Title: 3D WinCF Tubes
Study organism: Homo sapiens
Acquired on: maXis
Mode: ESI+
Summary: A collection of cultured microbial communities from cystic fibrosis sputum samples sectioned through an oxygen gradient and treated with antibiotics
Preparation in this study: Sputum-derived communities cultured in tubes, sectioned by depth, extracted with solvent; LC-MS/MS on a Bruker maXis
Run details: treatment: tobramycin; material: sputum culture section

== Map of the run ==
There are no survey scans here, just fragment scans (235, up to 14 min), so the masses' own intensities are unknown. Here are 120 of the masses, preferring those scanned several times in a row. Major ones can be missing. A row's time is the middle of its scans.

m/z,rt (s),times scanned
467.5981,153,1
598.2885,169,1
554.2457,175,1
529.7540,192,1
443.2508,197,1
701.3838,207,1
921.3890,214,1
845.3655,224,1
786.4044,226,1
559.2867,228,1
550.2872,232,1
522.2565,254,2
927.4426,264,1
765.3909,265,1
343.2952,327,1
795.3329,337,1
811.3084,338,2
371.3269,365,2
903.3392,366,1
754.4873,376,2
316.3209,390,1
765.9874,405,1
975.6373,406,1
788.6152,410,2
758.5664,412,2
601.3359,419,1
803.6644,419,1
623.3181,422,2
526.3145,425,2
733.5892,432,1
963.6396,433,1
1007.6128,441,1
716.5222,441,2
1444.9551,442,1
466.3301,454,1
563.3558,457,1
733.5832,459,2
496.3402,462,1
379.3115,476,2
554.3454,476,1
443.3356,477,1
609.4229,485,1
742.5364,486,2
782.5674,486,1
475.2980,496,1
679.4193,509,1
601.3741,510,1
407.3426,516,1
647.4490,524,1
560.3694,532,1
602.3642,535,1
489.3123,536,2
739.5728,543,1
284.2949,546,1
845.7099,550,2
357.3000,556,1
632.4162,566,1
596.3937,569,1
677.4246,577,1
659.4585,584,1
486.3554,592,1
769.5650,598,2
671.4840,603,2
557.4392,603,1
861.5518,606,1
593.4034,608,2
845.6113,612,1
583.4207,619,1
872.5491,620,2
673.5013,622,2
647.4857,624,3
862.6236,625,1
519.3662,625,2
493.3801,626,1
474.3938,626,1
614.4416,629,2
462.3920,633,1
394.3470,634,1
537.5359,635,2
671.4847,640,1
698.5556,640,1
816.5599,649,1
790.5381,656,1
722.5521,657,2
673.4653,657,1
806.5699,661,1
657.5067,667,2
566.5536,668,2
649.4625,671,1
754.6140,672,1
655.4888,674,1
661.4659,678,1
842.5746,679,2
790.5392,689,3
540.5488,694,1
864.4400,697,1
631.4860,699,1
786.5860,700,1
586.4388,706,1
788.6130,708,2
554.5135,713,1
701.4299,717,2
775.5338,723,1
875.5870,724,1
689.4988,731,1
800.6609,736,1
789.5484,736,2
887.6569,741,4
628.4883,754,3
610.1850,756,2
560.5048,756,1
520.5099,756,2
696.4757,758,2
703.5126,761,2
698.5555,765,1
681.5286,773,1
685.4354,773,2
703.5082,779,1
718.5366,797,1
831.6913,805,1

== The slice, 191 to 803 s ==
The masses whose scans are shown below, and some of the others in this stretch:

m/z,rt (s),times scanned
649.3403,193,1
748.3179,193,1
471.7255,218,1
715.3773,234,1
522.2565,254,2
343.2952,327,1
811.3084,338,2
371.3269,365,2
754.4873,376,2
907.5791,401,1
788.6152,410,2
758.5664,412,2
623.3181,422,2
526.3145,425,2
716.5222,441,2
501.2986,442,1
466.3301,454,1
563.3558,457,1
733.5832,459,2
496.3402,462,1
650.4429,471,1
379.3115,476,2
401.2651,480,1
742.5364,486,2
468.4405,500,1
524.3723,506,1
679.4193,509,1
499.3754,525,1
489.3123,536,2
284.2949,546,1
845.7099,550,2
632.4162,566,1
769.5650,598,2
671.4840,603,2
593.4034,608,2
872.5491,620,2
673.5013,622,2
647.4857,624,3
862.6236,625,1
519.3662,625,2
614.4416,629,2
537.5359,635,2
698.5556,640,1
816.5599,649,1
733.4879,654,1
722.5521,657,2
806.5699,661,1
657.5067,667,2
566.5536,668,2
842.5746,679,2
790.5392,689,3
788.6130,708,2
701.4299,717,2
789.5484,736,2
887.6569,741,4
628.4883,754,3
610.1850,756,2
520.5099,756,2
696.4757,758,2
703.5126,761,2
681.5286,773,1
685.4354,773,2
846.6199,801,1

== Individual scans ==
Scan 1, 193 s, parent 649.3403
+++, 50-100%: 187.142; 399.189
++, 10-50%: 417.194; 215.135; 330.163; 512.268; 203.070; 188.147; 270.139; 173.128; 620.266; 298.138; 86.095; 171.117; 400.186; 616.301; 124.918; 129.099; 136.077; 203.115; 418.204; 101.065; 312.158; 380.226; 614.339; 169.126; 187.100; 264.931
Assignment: Assigned product ions: 399.189 C23H23N6O+, 298.138 C14H16N7O+, 270.139 C16H17FN3+, 173.128 C8H17N2O2+. Level 4: C37H41FN8O2 | [M+H]+.

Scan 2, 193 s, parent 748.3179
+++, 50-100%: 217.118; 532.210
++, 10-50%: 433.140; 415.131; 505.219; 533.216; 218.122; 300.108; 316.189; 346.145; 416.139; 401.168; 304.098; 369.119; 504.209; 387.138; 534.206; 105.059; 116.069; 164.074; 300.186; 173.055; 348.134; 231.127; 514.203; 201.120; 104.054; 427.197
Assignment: Small ions: 116.069 C5H10NO2+.

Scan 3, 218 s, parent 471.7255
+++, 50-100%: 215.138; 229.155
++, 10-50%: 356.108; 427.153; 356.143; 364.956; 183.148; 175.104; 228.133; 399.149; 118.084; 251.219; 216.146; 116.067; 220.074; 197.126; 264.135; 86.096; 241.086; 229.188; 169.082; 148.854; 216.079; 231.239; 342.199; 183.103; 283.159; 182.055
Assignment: Small ions: 118.084 C5H12NO2+, 86.096 C5H12N+. Often a marker: 86.096 (leucine or isoleucine immonium); isomers are possible.

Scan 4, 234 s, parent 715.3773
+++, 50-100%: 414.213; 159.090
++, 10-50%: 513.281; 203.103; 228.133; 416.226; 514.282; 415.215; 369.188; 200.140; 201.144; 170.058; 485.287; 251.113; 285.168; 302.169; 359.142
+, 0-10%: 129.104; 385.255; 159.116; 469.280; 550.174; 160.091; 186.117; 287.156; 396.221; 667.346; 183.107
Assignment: No confident match or formula.

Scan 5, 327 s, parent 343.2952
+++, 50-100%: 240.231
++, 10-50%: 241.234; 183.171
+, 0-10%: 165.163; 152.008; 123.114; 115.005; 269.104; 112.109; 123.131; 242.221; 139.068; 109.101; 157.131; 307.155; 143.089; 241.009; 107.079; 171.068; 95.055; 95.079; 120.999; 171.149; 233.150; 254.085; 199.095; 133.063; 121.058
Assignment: Fragments: 240.231 C15H30NO+, 165.163 C12H21+, 109.101 C8H13+. Ion formula C19H39N2O3+; adduct and structure open. (p = 0.99) Class: Carboxylic acids and derivatives.

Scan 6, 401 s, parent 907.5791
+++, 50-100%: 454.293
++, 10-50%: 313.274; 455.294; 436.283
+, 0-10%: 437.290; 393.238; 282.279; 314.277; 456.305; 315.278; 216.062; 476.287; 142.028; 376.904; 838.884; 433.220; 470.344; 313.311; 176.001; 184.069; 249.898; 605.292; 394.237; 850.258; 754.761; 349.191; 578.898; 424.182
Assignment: Assigned product ions: 282.279 C18H36NO+, 216.062 C5H15NO6P+. Ion formula C42H89N2O14P2+; adduct and structure open. (p = 1.00) Class: Glycerophospholipids.

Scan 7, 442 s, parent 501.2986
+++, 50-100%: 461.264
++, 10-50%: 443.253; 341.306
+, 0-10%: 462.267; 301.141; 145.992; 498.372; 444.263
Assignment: Ranked ion formulas (unconfirmed): C26H46O7P+ 0.25.

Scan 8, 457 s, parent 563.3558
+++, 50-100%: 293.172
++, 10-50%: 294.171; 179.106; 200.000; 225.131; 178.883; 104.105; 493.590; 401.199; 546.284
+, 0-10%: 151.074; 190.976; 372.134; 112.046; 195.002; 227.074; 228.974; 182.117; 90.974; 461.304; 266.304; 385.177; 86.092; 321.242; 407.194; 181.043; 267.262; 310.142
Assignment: Peaks explained: 321.242 C20H33O3+, 227.074 C7H15O8+, 225.131 C9H21O6+, 179.106 C11H15O2+. Tentative composition C30H52NaO8+. (p = 0.59)

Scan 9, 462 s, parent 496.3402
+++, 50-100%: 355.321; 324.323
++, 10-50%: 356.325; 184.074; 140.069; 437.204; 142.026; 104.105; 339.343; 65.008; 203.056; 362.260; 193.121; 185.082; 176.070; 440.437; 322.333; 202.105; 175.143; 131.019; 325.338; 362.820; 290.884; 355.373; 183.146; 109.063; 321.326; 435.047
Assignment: Fragments: 355.321 C22H43O3+, 324.323 C21H42NO+, 140.069 C7H10NO2+. Tentative composition C24H51NO7P+. (p = 0.53) Class: Glycerophospholipids.

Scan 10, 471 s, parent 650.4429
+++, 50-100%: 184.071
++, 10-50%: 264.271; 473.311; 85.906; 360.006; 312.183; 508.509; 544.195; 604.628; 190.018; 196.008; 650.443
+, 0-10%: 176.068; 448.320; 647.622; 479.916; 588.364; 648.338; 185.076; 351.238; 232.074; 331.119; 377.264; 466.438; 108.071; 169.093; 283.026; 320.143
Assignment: A weak lead: PC 25:1;O, C33H64NO9P, [M+H]+. This scan alone may not settle the call. (p = 0.70)

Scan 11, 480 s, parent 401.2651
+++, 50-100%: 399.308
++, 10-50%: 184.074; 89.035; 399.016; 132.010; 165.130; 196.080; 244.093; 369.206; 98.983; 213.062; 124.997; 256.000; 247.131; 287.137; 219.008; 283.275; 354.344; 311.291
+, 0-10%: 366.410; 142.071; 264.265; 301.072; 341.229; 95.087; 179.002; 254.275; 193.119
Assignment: Small ions: 95.087 C7H11+.

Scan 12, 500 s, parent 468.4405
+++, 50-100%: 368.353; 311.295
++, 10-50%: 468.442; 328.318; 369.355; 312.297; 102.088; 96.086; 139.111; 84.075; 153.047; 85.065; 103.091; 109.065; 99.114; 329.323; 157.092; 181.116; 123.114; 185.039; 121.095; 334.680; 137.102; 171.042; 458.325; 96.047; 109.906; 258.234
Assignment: Assigned ions: 368.353 C23H46NO2+, 328.318 C20H42NO2+, 311.295 C20H39O2+. Tentative composition C29H58NO3+. Much of the strong signal is not assigned to this ion.

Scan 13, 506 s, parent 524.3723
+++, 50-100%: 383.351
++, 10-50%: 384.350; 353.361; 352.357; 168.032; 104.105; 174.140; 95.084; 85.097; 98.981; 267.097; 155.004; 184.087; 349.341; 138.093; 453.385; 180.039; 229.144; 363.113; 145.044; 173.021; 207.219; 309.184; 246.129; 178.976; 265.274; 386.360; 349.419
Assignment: Fragment formulas: 383.351 C24H47O3+, 352.357 C23H46NO+, 267.097 C10H20O6P+, 95.084 C7H11+. Level 3: LPE 21:0 | C26H54NO7P | [M+H]+.

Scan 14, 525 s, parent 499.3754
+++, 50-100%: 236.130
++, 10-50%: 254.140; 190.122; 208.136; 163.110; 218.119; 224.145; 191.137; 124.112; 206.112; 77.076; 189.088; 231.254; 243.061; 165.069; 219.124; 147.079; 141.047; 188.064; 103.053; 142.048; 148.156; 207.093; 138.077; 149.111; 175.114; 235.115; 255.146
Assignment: Small ions: 148.156 C5H18N5+, 124.112 C8H14N+.

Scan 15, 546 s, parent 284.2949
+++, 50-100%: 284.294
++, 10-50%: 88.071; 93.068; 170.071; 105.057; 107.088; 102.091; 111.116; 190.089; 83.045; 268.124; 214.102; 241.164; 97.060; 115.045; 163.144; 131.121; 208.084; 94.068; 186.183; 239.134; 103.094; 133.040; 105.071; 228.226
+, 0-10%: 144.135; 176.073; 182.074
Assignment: Assigned product ions: 186.183 C11H24NO+, 111.116 C8H15+, 102.091 C5H12NO+, 93.068 C7H9+. Tentative composition C18H38NO+. Much of the strong signal is not assigned to this ion.

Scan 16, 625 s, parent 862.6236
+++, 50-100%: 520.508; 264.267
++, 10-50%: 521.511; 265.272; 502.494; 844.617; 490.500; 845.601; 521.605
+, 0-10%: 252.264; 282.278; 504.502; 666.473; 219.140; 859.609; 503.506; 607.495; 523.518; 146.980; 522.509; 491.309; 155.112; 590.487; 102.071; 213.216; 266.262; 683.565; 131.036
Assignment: Fragment formulas: 844.617 C46H86NO12+, 520.508 C34H66NO2+, 502.494 C34H64NO+, 490.500 C33H64NO+, 282.278 C18H36NO+, 264.267 C18H34N+. Tentative: Hex2Cer 18:1;O2/16:0 (C46H87NO13, [M+H]+). Double-bond positions are not determined. (dihexosylceramide)

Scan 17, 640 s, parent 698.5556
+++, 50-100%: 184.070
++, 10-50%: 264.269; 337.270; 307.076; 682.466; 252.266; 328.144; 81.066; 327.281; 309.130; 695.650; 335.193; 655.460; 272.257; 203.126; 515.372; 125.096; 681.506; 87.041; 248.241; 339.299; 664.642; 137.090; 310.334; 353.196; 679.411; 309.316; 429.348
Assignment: Assigned product ions: 264.269 C18H34N+, 252.266 C17H34N+. Level 3: HexCer 18:1;O2/16:1 | C40H75NO8 | [M+H]+.

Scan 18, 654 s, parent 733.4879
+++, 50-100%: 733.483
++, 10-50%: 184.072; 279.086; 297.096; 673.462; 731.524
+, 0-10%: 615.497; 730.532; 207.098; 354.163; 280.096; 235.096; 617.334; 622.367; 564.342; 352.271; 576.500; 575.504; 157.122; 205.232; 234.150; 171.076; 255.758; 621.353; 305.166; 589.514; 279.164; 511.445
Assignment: Mass differences fit C2H4O2 to 673.462.

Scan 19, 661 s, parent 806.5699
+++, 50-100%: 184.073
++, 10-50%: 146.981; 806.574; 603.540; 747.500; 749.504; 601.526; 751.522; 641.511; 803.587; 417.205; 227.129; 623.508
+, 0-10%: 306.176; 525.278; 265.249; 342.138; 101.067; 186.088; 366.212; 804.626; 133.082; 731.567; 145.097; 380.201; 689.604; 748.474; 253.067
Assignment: Peaks explained: 751.522 C43H76O8P+, 749.504 C43H74O8P+, 265.249 C18H33O+. Likely formula C46H80NO8P ([M+H]+, ion C46H81NO8P+). (p = 0.75)

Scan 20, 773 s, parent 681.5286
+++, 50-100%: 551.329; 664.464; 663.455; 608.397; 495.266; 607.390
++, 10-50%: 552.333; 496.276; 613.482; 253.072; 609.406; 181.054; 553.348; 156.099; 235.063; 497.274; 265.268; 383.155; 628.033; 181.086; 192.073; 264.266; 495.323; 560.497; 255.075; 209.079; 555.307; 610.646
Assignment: Tentative composition C40H73O8+. Another ion of the same compound would help confirm this. Much of the strong signal is not assigned to this ion.

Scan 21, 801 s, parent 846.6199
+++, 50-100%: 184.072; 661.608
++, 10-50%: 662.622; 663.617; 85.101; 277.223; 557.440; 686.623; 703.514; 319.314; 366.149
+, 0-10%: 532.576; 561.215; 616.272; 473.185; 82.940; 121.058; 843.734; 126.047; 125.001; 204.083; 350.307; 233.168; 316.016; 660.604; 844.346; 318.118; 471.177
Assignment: Lipid: PS 40:1 (C46H88NO10P, [M+H]+).

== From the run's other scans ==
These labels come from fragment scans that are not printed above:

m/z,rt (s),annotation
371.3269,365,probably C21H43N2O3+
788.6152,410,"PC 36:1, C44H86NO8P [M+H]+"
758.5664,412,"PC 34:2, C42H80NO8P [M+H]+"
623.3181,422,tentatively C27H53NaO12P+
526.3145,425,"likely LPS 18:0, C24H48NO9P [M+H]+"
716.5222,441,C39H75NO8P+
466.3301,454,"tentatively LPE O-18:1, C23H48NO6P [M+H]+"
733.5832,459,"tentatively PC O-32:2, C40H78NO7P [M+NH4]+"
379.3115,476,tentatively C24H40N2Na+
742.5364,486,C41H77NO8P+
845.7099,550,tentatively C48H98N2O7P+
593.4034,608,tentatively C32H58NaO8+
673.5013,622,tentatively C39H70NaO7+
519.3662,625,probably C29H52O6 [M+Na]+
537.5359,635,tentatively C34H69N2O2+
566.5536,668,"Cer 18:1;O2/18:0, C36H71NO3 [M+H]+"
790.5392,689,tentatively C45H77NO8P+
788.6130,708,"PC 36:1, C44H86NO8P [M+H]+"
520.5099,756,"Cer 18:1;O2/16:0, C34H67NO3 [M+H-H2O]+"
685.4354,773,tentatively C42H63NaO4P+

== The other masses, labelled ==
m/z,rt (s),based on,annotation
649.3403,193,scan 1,probably C37H41FN8O2 [M+H]+
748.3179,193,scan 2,no label
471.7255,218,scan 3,no label
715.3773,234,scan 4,no label
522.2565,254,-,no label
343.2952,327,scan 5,C19H39N2O3+
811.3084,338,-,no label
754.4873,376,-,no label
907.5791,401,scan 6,C42H89N2O14P2+
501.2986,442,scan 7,no label
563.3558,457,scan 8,tentatively C30H52NaO8+
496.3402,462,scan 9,tentatively C24H51NO7P+
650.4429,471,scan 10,"tentatively PC 25:1;O, C33H64NO9P [M+H]+"
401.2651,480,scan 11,no label
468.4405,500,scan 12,tentatively C29H58NO3+ (the spectrum may be mixed)
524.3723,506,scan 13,"LPE 21:0, C26H54NO7P [M+H]+"
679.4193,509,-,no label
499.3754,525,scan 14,no label
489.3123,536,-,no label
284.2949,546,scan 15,tentatively C18H38NO+ (the spectrum may be mixed)
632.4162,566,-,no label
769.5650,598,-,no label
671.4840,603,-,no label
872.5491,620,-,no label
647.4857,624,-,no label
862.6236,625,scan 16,"tentatively Hex2Cer 18:1;O2/16:0 or an isomer, C46H87NO13 [M+H]+"
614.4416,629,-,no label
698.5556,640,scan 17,"HexCer 18:1;O2/16:1, C40H75NO8 [M+H]+"
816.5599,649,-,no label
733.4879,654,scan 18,no label
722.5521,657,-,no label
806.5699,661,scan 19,probably C46H80NO8P [M+H]+
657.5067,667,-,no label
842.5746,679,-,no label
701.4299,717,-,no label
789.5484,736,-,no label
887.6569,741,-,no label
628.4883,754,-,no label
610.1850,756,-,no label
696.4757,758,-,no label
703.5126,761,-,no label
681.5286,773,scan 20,tentatively C40H73O8+ (the spectrum may be mixed)
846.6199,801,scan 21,"PS 40:1, C46H88NO10P [M+H]+"